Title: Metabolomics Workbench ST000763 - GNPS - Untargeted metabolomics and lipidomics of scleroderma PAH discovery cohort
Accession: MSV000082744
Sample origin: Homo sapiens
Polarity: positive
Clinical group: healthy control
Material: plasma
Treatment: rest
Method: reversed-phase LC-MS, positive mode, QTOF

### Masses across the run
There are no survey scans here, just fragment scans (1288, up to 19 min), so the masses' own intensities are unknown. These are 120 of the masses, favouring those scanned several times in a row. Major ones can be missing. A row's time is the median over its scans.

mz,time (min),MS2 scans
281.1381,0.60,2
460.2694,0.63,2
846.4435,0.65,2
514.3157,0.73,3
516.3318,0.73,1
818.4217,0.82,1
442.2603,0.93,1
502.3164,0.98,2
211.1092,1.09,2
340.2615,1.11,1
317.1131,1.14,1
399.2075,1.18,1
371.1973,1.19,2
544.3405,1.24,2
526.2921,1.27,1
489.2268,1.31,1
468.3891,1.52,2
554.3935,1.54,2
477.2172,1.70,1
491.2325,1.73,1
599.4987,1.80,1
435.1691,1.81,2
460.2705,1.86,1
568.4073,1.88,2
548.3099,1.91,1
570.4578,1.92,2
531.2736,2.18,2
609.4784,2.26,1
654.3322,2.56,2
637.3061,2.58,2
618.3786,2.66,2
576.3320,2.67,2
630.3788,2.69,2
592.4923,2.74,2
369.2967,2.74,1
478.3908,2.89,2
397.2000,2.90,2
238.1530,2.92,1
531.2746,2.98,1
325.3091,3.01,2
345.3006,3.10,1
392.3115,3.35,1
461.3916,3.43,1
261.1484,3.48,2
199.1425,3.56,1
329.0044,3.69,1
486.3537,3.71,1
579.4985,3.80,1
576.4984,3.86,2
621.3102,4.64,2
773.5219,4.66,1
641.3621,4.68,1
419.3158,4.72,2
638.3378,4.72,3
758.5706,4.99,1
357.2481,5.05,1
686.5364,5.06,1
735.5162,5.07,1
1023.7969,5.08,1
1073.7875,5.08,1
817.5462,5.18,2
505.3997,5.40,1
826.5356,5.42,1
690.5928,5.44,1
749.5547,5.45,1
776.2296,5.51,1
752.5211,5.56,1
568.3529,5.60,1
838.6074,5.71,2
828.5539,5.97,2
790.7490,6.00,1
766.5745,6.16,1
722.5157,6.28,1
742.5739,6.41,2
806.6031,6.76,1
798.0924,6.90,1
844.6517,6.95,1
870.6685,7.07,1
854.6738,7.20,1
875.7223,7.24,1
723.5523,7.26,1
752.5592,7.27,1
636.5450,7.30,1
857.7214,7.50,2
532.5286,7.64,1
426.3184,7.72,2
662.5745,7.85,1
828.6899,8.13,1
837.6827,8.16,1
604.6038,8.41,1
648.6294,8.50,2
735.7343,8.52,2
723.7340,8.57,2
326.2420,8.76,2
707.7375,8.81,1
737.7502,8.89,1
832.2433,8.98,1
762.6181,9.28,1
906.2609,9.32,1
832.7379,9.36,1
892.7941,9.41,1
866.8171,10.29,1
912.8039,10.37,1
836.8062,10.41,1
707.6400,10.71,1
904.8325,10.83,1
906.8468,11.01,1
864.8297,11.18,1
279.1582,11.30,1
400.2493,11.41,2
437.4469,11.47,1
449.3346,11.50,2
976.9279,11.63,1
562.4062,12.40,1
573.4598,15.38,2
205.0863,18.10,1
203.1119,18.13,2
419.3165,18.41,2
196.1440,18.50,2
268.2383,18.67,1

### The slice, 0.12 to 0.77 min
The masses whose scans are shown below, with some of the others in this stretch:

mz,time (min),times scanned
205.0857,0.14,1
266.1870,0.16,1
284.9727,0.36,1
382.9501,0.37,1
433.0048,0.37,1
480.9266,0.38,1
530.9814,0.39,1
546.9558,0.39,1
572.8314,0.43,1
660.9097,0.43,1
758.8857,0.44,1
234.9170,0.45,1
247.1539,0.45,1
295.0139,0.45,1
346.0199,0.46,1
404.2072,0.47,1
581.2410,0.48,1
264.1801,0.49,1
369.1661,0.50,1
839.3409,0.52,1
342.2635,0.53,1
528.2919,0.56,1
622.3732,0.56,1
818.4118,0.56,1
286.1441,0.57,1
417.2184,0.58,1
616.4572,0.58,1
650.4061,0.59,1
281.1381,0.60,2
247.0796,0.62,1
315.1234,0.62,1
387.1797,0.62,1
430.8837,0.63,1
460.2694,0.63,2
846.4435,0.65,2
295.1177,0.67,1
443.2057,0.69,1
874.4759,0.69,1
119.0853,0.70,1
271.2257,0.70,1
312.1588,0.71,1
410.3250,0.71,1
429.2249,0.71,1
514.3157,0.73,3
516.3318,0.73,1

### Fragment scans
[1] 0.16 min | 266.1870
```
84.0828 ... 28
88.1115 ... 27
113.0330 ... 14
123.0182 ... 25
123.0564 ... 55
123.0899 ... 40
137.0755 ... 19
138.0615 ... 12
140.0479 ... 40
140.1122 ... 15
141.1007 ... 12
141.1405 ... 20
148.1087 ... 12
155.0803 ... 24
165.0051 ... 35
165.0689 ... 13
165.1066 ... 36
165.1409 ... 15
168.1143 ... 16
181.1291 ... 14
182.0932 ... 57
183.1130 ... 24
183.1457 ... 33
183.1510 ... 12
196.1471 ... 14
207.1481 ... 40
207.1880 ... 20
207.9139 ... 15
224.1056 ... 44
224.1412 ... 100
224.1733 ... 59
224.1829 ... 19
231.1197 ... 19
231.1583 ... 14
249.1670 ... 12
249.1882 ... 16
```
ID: Losses from the precursor: C3H6 to 224.1412. Small ions: 123.0182 C5H3N2O2+, 88.1115 C5H14N+. No confident formula. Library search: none.

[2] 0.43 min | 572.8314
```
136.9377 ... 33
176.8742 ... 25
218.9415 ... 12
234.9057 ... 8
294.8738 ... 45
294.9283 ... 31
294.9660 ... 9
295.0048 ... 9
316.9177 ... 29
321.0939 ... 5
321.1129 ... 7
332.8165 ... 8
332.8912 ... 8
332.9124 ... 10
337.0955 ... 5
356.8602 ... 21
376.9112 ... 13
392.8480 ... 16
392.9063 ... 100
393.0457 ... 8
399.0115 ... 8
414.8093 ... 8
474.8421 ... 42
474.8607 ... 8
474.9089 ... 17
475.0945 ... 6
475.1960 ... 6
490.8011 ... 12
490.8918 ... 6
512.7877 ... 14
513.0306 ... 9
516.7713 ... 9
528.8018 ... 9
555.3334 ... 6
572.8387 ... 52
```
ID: Reads as inorganic or metal-containing ion.

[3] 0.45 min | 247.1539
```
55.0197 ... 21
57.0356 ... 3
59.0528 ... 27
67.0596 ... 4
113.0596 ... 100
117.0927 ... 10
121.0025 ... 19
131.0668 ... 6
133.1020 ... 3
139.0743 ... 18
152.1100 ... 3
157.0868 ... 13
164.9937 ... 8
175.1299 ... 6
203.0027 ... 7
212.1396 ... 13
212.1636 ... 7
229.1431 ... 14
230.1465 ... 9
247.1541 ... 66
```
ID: C12H23O5+; most likely C12H22O5 as [M+H]+. No structure assigned.
Annotated peaks: 247.1541 precursor; 229.1431 C12H21O4+ (H2O lost); 157.0868 C8H13O3+ (C4H10O2 lost); 113.0596 C6H9O2+

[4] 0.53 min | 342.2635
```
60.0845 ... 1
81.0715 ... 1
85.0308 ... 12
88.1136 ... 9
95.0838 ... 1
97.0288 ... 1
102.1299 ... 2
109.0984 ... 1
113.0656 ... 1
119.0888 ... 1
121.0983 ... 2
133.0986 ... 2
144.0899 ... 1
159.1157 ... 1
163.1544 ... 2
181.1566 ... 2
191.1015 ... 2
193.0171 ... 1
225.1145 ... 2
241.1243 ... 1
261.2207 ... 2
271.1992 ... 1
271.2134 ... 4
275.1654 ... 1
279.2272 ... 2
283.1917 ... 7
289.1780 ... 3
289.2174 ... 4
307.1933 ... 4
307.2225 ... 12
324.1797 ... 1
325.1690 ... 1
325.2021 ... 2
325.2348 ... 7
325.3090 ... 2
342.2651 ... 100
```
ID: Ion formula probably C19H36NO4+.

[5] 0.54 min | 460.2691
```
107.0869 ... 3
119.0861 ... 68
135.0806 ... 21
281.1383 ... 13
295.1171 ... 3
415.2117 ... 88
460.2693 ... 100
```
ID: Ion formula probably C26H38NO6+.
Annotated peaks: 460.2693 precursor; 415.2117 C24H31O6+ (C2H7N lost); 281.1383 C15H21O5+; 135.0806 C9H11O+; 119.0861 C9H11+

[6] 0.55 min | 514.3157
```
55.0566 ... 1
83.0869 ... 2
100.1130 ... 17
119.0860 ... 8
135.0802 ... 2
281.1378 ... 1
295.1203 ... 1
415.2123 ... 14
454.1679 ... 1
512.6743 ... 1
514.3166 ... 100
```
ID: Tentative formulas, best first: C30H44NO6+ 0.59. If C30H44NO6+: assigned ions: 415.2123 C24H31O6+, 281.1378 C15H21O5+, 135.0802 C9H11O+, 119.0860 C9H11+, 100.1130 C6H14N+. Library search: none.

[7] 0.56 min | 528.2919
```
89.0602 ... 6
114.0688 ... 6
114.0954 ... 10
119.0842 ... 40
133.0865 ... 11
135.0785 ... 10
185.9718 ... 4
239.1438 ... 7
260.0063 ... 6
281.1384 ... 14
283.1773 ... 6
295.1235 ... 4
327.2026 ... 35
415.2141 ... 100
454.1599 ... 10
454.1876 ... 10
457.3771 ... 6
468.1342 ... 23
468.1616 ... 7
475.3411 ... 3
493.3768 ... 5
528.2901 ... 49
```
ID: Small ions: 133.0865 C6H13O3+, 89.0602 C4H9O2+. No confident formula. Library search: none.

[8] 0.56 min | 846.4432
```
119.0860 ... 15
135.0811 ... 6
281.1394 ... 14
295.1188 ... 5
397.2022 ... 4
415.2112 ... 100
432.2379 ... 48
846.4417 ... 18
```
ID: Small ions: 135.0811 C9H11O+, 119.0860 C9H11+. No confident formula. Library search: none.

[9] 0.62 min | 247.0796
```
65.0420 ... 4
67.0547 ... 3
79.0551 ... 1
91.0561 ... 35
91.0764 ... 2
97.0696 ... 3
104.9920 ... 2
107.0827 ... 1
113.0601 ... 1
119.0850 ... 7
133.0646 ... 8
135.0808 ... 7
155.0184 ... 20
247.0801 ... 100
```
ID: Ion formula probably C14H15O2S+.

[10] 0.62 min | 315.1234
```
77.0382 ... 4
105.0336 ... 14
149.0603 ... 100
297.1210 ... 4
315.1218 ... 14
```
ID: [M+H]+ of C18H18O5, probably Diethylene glycol dibenzoate, O=C(OCCOCCOC(=O)c1ccccc1)c1ccccc1.
Annotated peaks: 315.1218 precursor; 149.0603 C9H9O2+; 105.0336 C7H5O+ benzoyl
Ranked candidates for C18H18O5 [M+H]+: 0.88 Diethylene glycol dibenzoate, O=C(OCCOCCOC(=O)c1ccccc1)c1ccccc1; 0.12 none of these

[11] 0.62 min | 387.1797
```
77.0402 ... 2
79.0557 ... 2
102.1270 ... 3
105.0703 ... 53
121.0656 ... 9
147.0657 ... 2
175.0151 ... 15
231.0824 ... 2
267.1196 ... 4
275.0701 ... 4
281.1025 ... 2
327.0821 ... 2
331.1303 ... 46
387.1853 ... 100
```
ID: Small ions: 121.0656 C8H9O+, 105.0703 C8H9+, 102.1270 C6H16N+. No confident formula. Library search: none.

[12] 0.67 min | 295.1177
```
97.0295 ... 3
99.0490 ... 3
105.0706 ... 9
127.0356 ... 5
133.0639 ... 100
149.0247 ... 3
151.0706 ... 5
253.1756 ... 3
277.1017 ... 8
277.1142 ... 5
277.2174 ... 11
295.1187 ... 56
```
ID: Composition C15H19O6+; not identified further. This ion alone may not settle the call.

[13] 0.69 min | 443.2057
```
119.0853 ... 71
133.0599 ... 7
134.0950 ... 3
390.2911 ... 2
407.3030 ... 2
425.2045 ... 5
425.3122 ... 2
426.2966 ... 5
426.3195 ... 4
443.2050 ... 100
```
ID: Ion formula probably C25H31O7+. This ion alone may not settle the call.
Annotated peaks: 443.2050 precursor; 119.0853 C9H11+

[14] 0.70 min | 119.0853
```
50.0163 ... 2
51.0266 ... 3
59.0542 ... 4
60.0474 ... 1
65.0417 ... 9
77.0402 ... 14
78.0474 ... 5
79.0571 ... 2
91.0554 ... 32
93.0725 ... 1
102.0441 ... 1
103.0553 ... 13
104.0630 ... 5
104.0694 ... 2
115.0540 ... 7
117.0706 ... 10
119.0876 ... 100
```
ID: Small ions: 117.0706 C9H9+, 103.0553 C8H7+. No confident formula. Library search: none.

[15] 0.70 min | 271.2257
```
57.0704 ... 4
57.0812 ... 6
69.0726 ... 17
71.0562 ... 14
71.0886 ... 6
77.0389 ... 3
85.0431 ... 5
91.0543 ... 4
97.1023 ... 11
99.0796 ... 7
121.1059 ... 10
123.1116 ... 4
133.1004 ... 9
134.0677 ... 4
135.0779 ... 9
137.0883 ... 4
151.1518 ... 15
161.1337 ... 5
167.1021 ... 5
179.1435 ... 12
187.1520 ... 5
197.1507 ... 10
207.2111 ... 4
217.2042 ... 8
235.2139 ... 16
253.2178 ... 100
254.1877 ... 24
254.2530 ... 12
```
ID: Ion formula probably C16H31O3+.

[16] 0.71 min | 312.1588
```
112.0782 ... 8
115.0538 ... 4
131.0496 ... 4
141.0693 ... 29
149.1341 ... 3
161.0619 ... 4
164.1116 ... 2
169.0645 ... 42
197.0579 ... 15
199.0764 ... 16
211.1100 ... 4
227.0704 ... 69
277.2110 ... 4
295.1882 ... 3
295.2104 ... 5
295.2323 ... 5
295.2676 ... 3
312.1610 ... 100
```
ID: Composition C19H22NO3+; not identified further. Likely class: Benzodioxoles.
Annotated peaks: 312.1610 precursor; 227.0704 C14H11O3+ (C5H11N lost); 199.0764 C13H11O2+; 169.0645 C12H9O+; 141.0693 C11H9+; 131.0496 C9H7O+; 115.0538 C9H7+

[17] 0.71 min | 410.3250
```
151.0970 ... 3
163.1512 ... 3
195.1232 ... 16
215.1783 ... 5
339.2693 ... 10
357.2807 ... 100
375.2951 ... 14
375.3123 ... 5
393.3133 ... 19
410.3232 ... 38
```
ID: Likely Deoxycholic acid, CC(CCC(=O)O)C1CCC2C3CCC4CC(O)CCC4(C)C3CC(O)C12C or a close isomer (C24H40O4, [M+NH4]+). Likely class: Steroids and steroid derivatives. A better scan would help confirm this.
Annotated peaks: 410.3232 precursor; 357.2807 C24H37O2+ (2 H2O + NH3 lost); 339.2693 C24H35O+
Ranked candidates for C24H40O4 [M+NH4]+: 0.30 Deoxycholic acid, CC(CCC(=O)O)C1CCC2C3CCC4CC(O)CCC4(C)C3CC(O)C12C; 0.06 ChenoDeoxyCholic acid, CC(CCC(=O)O)C1CCC2C3C(O)CC4CC(O)CCC4(C)C3CCC12C; 0.06 Hyodeoxycholic acid, CC(CCC(=O)O)C1CCC2C3CC(O)C4CC(O)CCC4(C)C3CCC12C; 0.04 CC(CCC(=O)O)C1CCC2C3CCC4CC(O)CCC4(C)C3C(O)CC12C; 0.03 1beta,3alpha-Dihydroxy-5beta-cholan-24-oic Acid, CC(CCC(=O)O)C1CCC2C3CCC4CC(O)CC(O)C4(C)C3CCC12C; 0.51 none of these

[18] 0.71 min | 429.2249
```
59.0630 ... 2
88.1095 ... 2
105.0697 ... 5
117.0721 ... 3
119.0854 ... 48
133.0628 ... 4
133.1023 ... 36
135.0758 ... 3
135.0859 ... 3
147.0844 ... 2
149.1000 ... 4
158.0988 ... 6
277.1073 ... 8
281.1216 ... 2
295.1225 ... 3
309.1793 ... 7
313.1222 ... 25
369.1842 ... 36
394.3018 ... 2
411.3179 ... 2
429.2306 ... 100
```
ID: Small ions: 133.1023 C10H13+, 119.0854 C9H11+, 105.0697 C8H9+. No confident formula. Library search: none.

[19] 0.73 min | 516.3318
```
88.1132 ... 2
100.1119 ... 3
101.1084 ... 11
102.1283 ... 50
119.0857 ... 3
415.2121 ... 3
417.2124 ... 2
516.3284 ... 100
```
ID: Small ions: 102.1283 C6H16N+, 101.1084 C5H13N2+, 100.1119 C6H14N+. No confident formula. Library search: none.

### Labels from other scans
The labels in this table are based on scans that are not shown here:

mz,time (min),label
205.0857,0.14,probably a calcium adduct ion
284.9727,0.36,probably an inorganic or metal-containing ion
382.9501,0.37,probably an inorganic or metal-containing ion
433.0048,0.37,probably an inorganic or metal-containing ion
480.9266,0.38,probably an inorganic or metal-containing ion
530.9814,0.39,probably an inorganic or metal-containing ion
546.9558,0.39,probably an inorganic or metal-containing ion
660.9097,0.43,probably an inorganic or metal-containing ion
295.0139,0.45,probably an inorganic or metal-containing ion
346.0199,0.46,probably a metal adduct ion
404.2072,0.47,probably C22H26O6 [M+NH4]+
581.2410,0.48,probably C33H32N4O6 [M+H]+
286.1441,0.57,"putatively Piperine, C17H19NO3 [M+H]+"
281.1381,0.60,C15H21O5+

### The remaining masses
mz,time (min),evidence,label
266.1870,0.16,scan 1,unknown
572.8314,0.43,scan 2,probably an inorganic or metal-containing ion
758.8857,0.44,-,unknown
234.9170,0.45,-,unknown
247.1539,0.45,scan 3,probably C12H22O5 [M+H]+
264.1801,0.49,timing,probably [M+NH4]+ of the molecule that gives 247.1539 (C12H22O5)
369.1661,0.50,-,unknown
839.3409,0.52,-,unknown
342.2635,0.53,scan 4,tentatively C19H36NO4+
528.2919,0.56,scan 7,unknown
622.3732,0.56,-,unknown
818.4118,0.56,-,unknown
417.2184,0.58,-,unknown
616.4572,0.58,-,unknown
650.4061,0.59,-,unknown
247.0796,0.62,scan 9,tentatively C14H15O2S+
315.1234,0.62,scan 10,"likely Diethylene glycol dibenzoate, C18H18O5 [M+H]+, usually a lab contaminant"
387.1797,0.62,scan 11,unknown
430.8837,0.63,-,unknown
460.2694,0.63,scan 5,tentatively C26H38NO6+
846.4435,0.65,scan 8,unknown
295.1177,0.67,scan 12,probably C15H19O6+
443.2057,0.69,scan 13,tentatively C25H31O7+
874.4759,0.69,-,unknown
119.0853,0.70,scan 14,unknown
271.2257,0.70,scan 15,tentatively C16H31O3+
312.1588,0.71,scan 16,C19H22NO3+
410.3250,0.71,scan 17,"likely Deoxycholic acid or an isomer, C24H40O4 [M+NH4]+"
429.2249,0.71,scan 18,unknown
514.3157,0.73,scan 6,unknown
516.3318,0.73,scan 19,unknown

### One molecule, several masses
- At 0.45 min, 2 masses probably come from one molecule, C12H22O5: 247.1539 [M+H]+ and 264.1801 [M+NH4]+.